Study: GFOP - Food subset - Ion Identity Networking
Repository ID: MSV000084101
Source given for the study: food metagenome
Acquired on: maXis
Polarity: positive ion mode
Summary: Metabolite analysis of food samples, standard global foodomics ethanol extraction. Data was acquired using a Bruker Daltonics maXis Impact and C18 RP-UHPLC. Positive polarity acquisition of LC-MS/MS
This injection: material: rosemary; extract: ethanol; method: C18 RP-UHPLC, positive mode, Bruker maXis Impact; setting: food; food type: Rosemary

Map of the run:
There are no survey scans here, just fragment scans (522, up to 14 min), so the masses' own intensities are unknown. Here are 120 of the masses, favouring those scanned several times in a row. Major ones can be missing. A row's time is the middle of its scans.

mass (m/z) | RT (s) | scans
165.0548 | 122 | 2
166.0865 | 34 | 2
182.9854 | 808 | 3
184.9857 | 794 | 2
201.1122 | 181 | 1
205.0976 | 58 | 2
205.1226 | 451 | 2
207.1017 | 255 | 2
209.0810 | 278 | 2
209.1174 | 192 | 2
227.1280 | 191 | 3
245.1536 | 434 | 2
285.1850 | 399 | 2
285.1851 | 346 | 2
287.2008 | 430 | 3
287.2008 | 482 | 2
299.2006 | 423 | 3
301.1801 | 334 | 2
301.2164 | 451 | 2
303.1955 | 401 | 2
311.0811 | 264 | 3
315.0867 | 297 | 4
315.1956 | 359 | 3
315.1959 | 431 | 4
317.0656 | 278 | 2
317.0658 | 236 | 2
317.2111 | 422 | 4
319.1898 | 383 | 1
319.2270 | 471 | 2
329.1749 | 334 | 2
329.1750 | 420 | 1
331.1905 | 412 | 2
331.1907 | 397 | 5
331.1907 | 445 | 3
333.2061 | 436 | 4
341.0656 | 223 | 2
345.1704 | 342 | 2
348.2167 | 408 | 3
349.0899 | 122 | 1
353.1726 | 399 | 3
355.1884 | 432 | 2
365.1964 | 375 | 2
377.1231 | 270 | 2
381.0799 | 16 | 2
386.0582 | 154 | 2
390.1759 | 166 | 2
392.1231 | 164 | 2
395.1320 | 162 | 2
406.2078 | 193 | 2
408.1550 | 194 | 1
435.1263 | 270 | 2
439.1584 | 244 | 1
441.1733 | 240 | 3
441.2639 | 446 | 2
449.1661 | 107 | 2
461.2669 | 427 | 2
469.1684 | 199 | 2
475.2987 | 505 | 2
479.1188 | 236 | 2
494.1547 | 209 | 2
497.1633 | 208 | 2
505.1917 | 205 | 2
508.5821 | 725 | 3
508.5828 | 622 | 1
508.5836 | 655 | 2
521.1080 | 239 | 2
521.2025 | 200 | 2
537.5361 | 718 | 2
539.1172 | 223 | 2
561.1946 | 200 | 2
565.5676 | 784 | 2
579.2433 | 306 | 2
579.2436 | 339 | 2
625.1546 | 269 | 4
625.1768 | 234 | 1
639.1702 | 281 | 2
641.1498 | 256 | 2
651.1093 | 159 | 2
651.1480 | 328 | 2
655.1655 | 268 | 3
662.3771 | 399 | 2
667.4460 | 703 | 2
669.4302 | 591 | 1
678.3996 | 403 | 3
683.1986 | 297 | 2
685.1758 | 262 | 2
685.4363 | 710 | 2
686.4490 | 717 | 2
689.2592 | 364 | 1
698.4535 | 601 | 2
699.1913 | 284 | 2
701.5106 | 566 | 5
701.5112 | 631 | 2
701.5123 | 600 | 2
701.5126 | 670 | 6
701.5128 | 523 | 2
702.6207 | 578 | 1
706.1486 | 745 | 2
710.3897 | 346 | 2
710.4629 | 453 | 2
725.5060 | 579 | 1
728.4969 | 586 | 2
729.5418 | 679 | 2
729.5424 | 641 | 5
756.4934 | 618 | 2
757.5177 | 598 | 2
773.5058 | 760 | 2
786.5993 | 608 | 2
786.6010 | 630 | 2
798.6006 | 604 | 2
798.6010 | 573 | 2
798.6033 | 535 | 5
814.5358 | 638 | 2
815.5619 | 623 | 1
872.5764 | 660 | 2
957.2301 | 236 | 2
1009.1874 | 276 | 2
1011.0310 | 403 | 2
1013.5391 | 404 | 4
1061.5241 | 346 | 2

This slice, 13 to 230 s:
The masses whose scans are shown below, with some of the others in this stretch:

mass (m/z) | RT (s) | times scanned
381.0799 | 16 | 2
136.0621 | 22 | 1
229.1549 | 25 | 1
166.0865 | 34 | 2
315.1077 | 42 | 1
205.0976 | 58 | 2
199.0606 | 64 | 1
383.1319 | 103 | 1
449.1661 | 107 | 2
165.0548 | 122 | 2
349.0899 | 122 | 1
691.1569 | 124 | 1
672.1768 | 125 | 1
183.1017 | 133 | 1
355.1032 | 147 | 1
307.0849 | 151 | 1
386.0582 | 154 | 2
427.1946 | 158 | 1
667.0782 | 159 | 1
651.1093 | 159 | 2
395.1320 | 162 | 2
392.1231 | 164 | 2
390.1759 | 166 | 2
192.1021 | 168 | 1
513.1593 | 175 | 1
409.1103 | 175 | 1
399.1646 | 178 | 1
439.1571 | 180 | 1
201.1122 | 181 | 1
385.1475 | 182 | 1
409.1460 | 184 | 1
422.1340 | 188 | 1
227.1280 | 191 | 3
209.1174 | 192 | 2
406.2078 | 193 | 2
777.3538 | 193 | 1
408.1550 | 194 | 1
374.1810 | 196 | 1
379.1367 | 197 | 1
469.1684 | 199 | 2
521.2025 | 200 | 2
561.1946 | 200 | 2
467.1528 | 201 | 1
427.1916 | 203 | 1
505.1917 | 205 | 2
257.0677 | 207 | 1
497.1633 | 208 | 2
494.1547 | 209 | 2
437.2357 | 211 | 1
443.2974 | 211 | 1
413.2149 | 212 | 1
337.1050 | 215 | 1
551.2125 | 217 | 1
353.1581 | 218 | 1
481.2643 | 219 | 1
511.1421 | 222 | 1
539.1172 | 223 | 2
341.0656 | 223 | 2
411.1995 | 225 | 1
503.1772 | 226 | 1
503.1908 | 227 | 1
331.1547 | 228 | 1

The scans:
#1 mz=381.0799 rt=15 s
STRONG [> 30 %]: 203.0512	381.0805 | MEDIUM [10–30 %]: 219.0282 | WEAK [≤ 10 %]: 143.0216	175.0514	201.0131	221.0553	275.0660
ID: Ion formula probably C15H18NaO10+.

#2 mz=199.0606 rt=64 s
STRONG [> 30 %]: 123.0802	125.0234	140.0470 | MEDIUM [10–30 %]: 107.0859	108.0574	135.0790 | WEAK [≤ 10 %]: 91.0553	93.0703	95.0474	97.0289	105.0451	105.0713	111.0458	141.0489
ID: Assigned product ions: 125.0234 C6H5O3+, 97.0289 C5H5O2+. [M+H]+ of C9H10O5; best candidate, uncertain: Syringic acid, COc1cc(C(=O)O)cc(OC)c1O. (p = 0.58).
Possible structures for C9H10O5 [M+H]+ (probability): Syringic acid, COc1cc(C(=O)O)cc(OC)c1O 0.58 | 3-Hydroxy-4,5-dimethoxybenzoic acid, COc1cc(C(=O)O)cc(O)c1OC 0.18 | 3-(4-methoxy-6-oxopyran-2-yl)propanoic acid, COc1cc(CCC(=O)O)oc(=O)c1 0.03 | other 0.21

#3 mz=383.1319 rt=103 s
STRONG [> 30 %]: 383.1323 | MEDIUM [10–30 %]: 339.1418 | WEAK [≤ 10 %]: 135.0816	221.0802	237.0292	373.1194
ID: Neutral losses: CO2 to 339.1418. Ion formula probably C16H24NaO9+. (p = 0.85)

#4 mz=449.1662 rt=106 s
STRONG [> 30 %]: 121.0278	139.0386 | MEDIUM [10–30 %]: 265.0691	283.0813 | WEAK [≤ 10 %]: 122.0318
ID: Formula candidates: C20H25N4O8+, score 0.09.

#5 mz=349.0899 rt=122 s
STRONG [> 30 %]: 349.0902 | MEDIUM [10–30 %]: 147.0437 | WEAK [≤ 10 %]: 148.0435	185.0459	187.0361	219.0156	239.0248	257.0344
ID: Neutral losses: C6H10O5 to 187.0361. Fragment formulas: 187.0361 C9H8NaO3+, 147.0437 C9H7O2+. Likely formula C15H18O8 ([M+Na]+, ion C15H18NaO8+).

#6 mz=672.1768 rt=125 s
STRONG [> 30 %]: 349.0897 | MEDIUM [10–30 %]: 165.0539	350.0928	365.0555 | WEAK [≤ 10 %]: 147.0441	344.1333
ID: Formula candidates: C28H34NO18+, score 0.84.

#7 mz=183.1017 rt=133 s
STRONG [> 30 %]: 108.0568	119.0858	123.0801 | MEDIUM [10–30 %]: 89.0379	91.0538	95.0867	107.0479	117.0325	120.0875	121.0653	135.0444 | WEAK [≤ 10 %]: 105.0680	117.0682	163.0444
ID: Neutral losses: C2H4O2 to 123.0801, CH2O2 + H2O to 119.0858. Likely formula C10H14O3 ([M+H]+, ion C10H15O3+). (p = 0.77)

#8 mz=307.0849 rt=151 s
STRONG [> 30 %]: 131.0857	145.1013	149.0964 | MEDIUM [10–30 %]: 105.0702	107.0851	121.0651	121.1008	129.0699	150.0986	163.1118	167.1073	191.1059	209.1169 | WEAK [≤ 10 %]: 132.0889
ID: Fragment formulas: 149.0964 C10H13O+, 145.1013 C11H13+, 131.0857 C10H11+, 107.0851 C8H11+. Ion formula probably C12H19O7S+. (p = 0.55).
Possible structures for C12H18O7S [M+H]+ (probability): Sulfo jasmonate, O=C(O)CC1CCC(=O)C1CC=CCCOS(=O)(=O)O 0.23 | CC(C=CCC1C(=O)CCC1CC(=O)O)OS(=O)(=O)O 0.06 | other 0.71

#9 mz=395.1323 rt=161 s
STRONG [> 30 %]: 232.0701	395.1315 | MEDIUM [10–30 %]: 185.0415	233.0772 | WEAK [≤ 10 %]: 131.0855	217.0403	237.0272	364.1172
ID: Likely Syringin, COc1cc(C=CCO)cc(OC)c1OC1OC(CO)C(O)C(O)C1O or a close isomer (C17H24O9, [M+Na]+). (p = 0.89) Likely class: Organooxygen compounds.

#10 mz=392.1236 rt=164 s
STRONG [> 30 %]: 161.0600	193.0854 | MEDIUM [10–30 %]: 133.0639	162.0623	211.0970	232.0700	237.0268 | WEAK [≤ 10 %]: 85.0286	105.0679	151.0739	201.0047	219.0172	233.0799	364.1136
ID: By mass alone: 85.0286 C4H5O2+. Formula candidates: C16H21F3N3O3S+, score 0.21.

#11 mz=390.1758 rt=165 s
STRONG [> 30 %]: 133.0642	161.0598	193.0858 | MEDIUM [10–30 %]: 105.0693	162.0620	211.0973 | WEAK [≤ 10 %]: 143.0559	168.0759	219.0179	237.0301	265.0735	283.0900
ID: Comes out with scan 9, and together they fit one molecule, C17H24O9, as [M+Na]+ there and [M+NH4]+ here. Peaks explained: 211.0973 C11H15O4+, 193.0858 C11H13O3+, 161.0598 C10H9O2+, 133.0642 C9H9O+, 105.0693 C8H9+. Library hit: Syringin; C17H24O9; [M+NH4]+; COc1cc(C=CCO)cc(OC)c1OC1OC(CO)C(O)C(O)C1O. Isomers are not excluded.

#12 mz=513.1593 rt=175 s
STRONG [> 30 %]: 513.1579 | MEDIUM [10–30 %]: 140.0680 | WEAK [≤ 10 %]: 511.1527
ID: Ion formula probably C21H30NaO13+. This scan alone may not settle the call.

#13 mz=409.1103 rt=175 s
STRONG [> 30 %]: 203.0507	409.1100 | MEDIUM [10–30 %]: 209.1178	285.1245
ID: Ion formula probably C17H22NaO10+. Another ion of the same compound would help confirm this.

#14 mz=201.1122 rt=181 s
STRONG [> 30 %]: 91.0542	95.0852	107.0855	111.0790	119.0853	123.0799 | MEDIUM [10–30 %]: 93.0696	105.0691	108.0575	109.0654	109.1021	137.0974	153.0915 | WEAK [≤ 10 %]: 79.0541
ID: Likely formula C10H16O4 ([M+H]+, ion C10H17O4+). (p = 0.82)

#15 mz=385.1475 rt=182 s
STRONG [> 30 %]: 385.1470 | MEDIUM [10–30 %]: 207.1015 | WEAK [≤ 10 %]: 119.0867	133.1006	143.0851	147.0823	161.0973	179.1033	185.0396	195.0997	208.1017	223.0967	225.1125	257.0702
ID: Ion formula probably C16H26NaO9+. (p = 0.59)

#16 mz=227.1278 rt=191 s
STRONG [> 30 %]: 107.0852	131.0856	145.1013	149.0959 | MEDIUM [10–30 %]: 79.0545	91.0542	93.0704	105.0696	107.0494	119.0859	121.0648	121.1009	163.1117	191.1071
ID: Peaks explained: 149.0959 C10H13O+, 145.1013 C11H13+, 131.0856 C10H11+, 107.0852 C8H11+. Neutral formula C12H18O4 ([M+H]+); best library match 12-hydroxyjasmonic acid, SMILES O=C(O)CC1CCC(=O)C1CC=CCCO.

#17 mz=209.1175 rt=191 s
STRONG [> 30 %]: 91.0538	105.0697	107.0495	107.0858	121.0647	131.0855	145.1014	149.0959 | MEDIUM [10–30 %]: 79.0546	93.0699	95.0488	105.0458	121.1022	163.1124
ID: Elutes with scan 16, and together they fit one molecule, C12H18O4, as [M+H]+ there and [M+H-H2O]+ here. So this ion is probably C12H17O3+.

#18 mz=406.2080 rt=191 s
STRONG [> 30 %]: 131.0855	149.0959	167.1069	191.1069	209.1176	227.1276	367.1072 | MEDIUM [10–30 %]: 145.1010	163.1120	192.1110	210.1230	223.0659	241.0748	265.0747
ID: Assigned ions: 209.1176 C12H17O3+, 191.1069 C12H15O2+, 149.0959 C10H13O+, 131.0855 C10H11+. Likely 12:4+3O fatty acyl hexoside, O=C(O)CC1CCC(=O)C1CC=CCCOC1OC(CO)C(O)C(O)C1O or a close isomer (C18H28O9, [M+NH4]+). (p = 0.71).
Possible structures for C18H28O9 [M+NH4]+ (probability): 12:4+3O fatty acyl hexoside, O=C(O)CC1CCC(=O)C1CC=CCCOC1OC(CO)C(O)C(O)C1O 0.11 | CC=CC(CC1C(=O)CCC1CC(=O)O)OC1OC(CO)C(O)C(O)C1O 0.06 | beta-Glucopyranosyl-11-hydroxyjasmonic acid, CC(C=CCC1C(=O)CCC1CC(=O)O)OC1OC(CO)C(O)C(O)C1O 0.04 | O=C(O)CC1CCC(=O)C1CC=CCCOC1C(CO)OC(O)C(O)C1O 0.03 | other 0.76

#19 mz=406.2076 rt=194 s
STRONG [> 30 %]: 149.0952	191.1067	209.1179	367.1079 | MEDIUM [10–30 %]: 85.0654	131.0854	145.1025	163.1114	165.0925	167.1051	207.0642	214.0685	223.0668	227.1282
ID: Peaks explained: 227.1282 C12H19O4+, 209.1179 C12H17O3+, 191.1067 C12H15O2+, 149.0952 C10H13O+. Likely 12:4+3O fatty acyl hexoside, O=C(O)CC1CCC(=O)C1CC=CCCOC1OC(CO)C(O)C(O)C1O or a close isomer (C18H28O9, [M+NH4]+). (p = 0.70). Likely class: Fatty Acyls.
Possible structures for C18H28O9 [M+NH4]+ (probability): 12:4+3O fatty acyl hexoside, O=C(O)CC1CCC(=O)C1CC=CCCOC1OC(CO)C(O)C(O)C1O 0.11 | CC=CC(CC1C(=O)CCC1CC(=O)O)OC1OC(CO)C(O)C(O)C1O 0.06 | beta-Glucopyranosyl-11-hydroxyjasmonic acid, CC(C=CCC1C(=O)CCC1CC(=O)O)OC1OC(CO)C(O)C(O)C1O 0.04 | O=C(O)CC1CCC(=O)C1CC=CCCOC1C(CO)OC(O)C(O)C1O 0.03 | other 0.76

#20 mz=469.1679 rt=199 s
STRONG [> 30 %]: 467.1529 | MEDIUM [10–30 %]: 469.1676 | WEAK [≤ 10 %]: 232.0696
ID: The ion is C20H30NaO11+. This scan alone may not settle the call.

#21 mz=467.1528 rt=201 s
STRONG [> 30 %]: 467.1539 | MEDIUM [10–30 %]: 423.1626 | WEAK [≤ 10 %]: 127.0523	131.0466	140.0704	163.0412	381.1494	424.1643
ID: Neutral losses: CO2 to 423.1626. Ion formula probably C20H28NaO11+. (p = 0.72)

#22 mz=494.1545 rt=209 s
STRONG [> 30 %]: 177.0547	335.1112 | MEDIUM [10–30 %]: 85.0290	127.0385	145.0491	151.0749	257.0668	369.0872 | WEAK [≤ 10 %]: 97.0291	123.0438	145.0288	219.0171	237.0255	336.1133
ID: By mass alone: 123.0438 C7H7O2+, 97.0291 C5H5O2+, 85.0290 C4H5O2+.

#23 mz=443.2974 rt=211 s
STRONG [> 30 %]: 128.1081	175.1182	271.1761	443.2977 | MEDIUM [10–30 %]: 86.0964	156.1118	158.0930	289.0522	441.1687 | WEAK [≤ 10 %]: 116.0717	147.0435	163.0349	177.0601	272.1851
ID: Likely formula C20H38N6O5 ([M+H]+, ion C20H39N6O5+). (p = 0.97). Likely class: Polypeptides.
Possible structures for C20H38N6O5 [M+H]+ (probability): Leupeptin acid, CC(=O)NC(CC(C)C)C(=O)NC(CC(C)C)C(=O)NC(CCCN=C(N)N)C(=O)O 0.19 | CCC(C)C(NC(C)=O)C(=O)NC(CC(C)C)C(=O)NC(CCCN=C(N)N)C(=O)O (in silico) 0.07 | other 0.74

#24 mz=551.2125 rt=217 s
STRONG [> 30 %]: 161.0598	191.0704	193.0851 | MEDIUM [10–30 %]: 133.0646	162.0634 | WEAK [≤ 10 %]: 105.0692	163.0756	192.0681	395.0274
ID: Assigned ions: 193.0851 C11H13O3+, 191.0704 C11H11O3+, 161.0598 C10H9O2+, 133.0646 C9H9O+. Likely formula C27H34O12 ([M+H]+, ion C27H35O12+). (p = 0.72)

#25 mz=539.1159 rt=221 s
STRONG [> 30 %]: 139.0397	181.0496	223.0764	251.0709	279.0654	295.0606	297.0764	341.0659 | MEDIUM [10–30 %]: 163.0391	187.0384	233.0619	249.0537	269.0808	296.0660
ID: Lithospermic acid, O=C(C=Cc1ccc(O)c2c1C(C(=O)O)C(c1ccc(O)c(O)c1)O2)OC(Cc1ccc(O)c(O)c1)C(=O)O or a close isomer (C27H22O12, [M+H]+). (p = 0.91).
Possible structures for C27H22O12 [M+H]+ (probability): Lithospermic acid, O=C(C=Cc1ccc(O)c2c1C(C(=O)O)C(c1ccc(O)c(O)c1)O2)OC(Cc1ccc(O)c(O)c1)C(=O)O 0.19 | O=C(O)C=Cc1ccc(O)c2c1C(C(=O)OC(Cc1ccc(O)c(O)c1)C(=O)O)C(c1ccc(O)c(O)c1)O2 0.11 | O=C(O)C=Cc1ccc(O)c(O)c1C(=Cc1ccc(O)c(O)c1)C(=O)OC(Cc1ccc(O)c(O)c1)C(=O)O 0.03 | other 0.67

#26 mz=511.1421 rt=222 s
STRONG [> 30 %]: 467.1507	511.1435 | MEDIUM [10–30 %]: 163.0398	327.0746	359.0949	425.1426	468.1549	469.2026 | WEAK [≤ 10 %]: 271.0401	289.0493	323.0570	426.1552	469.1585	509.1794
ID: Neutral losses: CO2 to 467.1507, C3H2O3 to 425.1426.

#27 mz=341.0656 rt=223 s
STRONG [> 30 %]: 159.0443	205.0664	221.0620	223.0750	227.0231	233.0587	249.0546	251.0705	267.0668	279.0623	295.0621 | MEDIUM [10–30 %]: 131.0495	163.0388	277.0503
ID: Assigned product ions: 251.0705 C16H11O3+, 223.0750 C15H11O2+. The ion is C18H13O7+. (p = 0.99)

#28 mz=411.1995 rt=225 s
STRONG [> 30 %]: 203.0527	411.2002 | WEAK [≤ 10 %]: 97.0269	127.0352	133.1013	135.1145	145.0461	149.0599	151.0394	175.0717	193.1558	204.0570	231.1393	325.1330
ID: Peaks explained: 203.0527 C6H12NaO6+, 193.1558 C11H22NaO+, 133.1013 C10H13+. Likely formula C19H32O8 ([M+Na]+, ion C19H32NaO8+). (p = 0.95)

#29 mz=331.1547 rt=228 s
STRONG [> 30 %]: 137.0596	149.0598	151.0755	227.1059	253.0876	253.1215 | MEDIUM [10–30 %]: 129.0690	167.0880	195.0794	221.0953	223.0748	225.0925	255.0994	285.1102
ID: Likely formula C19H22O5 ([M+H]+, ion C19H23O5+). This scan alone may not settle the call. (p = 0.85)

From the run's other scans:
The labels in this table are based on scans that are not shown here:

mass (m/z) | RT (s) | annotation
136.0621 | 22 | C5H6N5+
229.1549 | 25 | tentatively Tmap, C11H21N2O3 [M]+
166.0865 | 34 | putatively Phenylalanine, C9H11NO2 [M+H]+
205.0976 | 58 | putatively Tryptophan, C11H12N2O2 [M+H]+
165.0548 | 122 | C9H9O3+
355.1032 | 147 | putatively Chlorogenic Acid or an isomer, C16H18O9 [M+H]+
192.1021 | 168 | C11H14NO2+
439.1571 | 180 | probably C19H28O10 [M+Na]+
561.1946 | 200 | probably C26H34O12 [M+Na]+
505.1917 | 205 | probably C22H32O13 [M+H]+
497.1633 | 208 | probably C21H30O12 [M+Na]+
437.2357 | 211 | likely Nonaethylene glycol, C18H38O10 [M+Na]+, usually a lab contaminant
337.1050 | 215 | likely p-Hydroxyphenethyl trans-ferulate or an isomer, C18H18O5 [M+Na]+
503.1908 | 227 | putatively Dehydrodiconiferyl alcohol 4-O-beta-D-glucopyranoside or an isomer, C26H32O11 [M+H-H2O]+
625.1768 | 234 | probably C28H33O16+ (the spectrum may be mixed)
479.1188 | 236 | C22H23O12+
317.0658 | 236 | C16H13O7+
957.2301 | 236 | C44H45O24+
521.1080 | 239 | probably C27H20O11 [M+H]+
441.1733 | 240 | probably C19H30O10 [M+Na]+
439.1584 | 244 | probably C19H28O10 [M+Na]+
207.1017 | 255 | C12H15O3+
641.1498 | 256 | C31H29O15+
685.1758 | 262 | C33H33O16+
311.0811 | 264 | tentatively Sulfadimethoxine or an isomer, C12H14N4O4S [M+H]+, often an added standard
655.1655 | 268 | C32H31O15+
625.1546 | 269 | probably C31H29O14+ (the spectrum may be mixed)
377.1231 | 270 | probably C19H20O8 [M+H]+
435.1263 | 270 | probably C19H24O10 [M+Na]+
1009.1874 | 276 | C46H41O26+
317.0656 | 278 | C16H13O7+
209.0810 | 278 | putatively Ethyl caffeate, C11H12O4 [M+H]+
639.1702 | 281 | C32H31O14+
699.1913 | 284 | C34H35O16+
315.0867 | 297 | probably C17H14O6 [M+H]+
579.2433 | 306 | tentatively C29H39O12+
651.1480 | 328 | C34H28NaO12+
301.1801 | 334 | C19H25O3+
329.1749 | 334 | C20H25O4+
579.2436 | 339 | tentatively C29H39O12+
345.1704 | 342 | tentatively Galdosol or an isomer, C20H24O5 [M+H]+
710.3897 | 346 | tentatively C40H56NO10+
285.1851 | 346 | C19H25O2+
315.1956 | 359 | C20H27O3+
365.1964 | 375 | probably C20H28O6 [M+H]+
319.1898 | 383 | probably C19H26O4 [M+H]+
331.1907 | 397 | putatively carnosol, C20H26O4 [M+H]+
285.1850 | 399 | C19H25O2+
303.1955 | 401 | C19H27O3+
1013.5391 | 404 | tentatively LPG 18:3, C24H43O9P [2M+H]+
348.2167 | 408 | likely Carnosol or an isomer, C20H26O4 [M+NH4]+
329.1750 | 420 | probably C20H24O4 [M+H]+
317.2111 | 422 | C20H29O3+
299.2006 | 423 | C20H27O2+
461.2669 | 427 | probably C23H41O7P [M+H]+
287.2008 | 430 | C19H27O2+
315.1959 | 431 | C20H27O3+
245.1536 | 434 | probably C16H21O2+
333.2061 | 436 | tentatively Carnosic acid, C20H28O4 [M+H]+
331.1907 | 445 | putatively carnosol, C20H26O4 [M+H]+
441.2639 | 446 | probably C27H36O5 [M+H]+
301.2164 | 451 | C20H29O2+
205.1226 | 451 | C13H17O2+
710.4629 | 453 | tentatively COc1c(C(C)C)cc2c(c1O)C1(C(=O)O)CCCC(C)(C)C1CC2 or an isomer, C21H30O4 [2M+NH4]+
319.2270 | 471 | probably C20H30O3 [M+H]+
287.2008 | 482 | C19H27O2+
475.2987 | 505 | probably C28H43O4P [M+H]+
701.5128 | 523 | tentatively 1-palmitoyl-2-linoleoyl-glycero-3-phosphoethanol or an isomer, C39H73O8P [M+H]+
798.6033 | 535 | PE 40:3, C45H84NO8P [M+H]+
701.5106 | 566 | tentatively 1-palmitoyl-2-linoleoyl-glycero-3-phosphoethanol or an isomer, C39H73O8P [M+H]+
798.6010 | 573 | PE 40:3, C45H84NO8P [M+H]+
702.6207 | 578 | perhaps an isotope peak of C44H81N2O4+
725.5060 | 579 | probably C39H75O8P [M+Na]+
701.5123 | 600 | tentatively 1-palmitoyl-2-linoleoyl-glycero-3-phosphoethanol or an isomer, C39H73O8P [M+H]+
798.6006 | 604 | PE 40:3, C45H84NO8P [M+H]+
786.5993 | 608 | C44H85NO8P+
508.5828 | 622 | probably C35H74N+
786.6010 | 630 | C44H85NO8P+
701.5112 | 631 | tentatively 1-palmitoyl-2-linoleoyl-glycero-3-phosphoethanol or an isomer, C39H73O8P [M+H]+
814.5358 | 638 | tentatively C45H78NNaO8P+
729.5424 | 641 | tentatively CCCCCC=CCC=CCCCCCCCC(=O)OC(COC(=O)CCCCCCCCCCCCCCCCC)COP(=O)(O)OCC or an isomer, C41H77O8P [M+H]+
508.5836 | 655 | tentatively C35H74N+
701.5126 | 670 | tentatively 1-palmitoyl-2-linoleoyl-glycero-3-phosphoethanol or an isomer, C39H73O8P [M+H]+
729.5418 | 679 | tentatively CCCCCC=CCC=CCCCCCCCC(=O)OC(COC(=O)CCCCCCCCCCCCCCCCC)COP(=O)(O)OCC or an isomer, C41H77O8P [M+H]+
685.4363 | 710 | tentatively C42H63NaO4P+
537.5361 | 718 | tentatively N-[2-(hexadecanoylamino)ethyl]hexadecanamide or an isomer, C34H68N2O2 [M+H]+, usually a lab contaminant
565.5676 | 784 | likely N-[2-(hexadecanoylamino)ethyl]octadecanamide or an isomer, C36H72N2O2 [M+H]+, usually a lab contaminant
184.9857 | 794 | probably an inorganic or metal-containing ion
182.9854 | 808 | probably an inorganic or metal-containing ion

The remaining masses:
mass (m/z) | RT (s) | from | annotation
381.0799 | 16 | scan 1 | tentatively C15H18NaO10+
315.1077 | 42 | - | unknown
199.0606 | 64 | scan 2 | tentatively Syringic acid, C9H10O5 [M+H]+
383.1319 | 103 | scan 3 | tentatively C16H24NaO9+
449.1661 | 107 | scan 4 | unknown
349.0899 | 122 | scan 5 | probably C15H18O8 [M+Na]+
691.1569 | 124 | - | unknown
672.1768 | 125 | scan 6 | unknown
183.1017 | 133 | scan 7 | probably C10H14O3 [M+H]+
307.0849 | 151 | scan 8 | tentatively C12H19O7S+
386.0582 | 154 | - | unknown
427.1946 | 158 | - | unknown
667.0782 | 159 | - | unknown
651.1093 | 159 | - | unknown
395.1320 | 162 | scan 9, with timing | probably [M+Na]+ of the molecule that gives 390.1759 (putatively Syringin or an isomer)
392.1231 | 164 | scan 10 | unknown
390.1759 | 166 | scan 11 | putatively Syringin or an isomer, C17H24O9 [M+NH4]+
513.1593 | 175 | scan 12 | tentatively C21H30NaO13+
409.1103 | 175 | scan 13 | tentatively C17H22NaO10+
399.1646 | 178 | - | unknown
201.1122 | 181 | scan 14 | probably C10H16O4 [M+H]+
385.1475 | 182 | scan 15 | tentatively C16H26NaO9+
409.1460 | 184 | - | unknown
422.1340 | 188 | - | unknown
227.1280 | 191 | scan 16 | putatively 12-hydroxyjasmonic acid, C12H18O4 [M+H]+
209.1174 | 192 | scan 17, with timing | probably [M+H-H2O]+ of the molecule that gives 227.1280 (putatively 12-hydroxyjasmonic acid)
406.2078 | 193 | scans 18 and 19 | likely 12:4+3O fatty acyl hexoside or an isomer, C18H28O9 [M+NH4]+
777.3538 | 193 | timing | probably [2M+H]+ of the molecule that gives 406.2078 (likely 12:4+3O fatty acyl hexoside or an isomer)
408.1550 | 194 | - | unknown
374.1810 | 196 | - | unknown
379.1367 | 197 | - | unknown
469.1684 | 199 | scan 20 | probably C20H30NaO11+
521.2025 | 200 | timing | probably [M+H-H2O]+ of the molecule that gives 561.1946 (C26H34O12)
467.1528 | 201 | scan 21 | tentatively C20H28NaO11+
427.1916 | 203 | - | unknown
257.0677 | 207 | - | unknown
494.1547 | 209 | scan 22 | unknown
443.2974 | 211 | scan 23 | probably C20H38N6O5 [M+H]+
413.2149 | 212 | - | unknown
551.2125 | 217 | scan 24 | probably C27H34O12 [M+H]+
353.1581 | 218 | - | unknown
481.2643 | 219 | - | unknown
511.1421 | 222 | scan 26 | unknown
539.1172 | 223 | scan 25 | Lithospermic acid or an isomer, C27H22O12 [M+H]+
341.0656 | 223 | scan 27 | C18H13O7+
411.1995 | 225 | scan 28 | probably C19H32O8 [M+Na]+
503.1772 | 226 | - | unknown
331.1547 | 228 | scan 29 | probably C19H22O5 [M+H]+
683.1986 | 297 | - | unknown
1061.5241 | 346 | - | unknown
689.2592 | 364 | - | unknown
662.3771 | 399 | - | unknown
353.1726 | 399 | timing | probably [M+Na]+ of the molecule that gives 331.1907 (putatively carnosol)
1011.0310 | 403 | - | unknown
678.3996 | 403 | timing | probably [2M+NH4]+ of the molecule that gives 348.2167 (likely Carnosol or an isomer)
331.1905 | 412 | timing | probably [M+H]+ of the molecule that gives 348.2167 (likely Carnosol or an isomer)
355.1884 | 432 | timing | probably [M+Na]+ of the molecule that gives 333.2061 (tentatively Carnosic acid)
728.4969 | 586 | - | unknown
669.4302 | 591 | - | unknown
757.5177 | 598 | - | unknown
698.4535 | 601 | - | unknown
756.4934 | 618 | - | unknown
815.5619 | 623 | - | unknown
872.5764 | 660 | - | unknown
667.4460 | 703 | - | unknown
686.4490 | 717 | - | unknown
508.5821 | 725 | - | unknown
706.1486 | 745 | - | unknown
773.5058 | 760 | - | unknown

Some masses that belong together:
- At 166 s, 2 masses probably come from one molecule, putatively Syringin or an isomer (C17H24O9): 390.1759 [M+NH4]+ and 395.1320 [M+Na]+.
- At 191 s, 2 masses probably come from one molecule, putatively 12-hydroxyjasmonic acid (C12H18O4): 227.1280 [M+H]+ and 209.1174 [M+H-H2O]+.
- At 193 s, 2 masses probably come from one molecule, likely 12:4+3O fatty acyl hexoside or an isomer (C18H28O9): 406.2078 [M+NH4]+ and 777.3538 [2M+H]+.
- At 200 s, 2 masses probably come from one molecule, C26H34O12: 561.1946 [M+Na]+ and 521.2025 [M+H-H2O]+.
- At 397 s, 2 masses probably come from one molecule, putatively carnosol (C20H26O4): 331.1907 [M+H]+ and 353.1726 [M+Na]+.
- At 408 s, 3 masses probably come from one molecule, likely Carnosol or an isomer (C20H26O4): 348.2167 [M+NH4]+, 331.1905 [M+H]+ and 678.3996 [2M+NH4]+.
- At 436 s, 2 masses probably come from one molecule, tentatively Carnosic acid (C20H28O4): 333.2061 [M+H]+ and 355.1884 [M+Na]+.